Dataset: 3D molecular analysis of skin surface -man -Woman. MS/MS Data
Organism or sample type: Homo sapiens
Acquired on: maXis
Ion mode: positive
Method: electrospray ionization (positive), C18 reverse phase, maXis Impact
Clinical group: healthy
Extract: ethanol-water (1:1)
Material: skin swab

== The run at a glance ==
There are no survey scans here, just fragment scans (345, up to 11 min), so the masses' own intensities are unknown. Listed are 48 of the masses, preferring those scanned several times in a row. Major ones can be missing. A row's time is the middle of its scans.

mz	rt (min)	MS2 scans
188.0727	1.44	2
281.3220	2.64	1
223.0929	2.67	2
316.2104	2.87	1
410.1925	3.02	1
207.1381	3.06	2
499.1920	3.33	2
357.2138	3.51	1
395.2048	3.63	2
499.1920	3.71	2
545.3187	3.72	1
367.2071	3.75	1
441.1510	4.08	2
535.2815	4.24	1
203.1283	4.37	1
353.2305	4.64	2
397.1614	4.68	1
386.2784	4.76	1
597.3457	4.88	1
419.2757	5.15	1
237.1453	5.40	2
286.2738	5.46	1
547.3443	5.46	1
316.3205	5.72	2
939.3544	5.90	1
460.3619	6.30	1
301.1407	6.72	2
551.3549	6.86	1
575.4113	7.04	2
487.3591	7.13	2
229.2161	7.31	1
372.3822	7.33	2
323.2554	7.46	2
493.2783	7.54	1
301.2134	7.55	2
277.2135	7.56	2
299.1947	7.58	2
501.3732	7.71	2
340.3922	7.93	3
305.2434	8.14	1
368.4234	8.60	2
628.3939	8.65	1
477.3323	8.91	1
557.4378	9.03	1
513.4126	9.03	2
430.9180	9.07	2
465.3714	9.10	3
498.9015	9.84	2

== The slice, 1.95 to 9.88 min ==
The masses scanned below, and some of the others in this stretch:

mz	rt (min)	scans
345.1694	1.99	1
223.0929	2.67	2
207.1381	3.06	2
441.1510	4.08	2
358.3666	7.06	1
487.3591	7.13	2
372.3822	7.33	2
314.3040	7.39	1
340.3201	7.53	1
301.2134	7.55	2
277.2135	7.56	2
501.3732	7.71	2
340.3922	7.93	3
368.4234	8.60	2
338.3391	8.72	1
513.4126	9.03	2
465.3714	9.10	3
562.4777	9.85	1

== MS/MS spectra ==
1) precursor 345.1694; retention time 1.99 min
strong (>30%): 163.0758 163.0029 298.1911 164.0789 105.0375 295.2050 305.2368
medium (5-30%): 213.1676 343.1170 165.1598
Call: Tentative composition C20H25O5+. Some main peaks are unassigned, so the spectrum may be mixed.

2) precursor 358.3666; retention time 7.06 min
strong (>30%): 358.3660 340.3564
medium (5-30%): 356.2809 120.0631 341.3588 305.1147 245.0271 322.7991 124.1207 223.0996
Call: Tentative composition C22H48NO2+.

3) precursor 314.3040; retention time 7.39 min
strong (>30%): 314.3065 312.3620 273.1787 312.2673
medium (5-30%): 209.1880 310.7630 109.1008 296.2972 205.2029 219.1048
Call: Tentative composition C19H40NO2+. A better scan would help confirm this. Some main peaks are unassigned, so the spectrum may be mixed.

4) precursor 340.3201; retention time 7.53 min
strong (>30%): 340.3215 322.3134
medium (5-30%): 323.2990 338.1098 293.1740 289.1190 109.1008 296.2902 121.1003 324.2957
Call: Tentative composition C21H42NO2+.

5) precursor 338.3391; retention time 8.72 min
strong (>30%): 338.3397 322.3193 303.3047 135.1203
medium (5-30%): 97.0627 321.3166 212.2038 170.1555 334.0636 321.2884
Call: Tentative composition C22H44NO+. A better scan would help confirm this.

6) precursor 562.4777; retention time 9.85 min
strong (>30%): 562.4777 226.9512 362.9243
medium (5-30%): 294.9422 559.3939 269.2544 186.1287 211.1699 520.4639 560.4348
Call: Tentative composition C33H65NNaO4+. This ion alone may not settle the call. Some main peaks are unassigned, so the spectrum may be mixed.

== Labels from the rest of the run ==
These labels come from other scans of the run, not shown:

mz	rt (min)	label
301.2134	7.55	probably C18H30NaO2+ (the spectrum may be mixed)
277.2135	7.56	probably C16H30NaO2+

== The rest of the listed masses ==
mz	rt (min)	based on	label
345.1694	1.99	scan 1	tentatively C20H25O5+ (the spectrum may be mixed)
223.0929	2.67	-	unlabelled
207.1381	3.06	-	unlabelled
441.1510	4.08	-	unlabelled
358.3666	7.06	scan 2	tentatively C22H48NO2+
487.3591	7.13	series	probably a PEG-type polymer or detergent, one of a series 44.026 Da apart in neutral mass
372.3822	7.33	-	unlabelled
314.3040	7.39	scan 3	tentatively C19H40NO2+ (the spectrum may be mixed)
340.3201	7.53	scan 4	tentatively C21H42NO2+
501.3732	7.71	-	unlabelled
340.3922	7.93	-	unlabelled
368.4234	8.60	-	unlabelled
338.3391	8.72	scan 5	tentatively C22H44NO+
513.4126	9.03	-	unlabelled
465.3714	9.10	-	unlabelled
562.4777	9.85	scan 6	tentatively C33H65NNaO4+ (the spectrum may be mixed)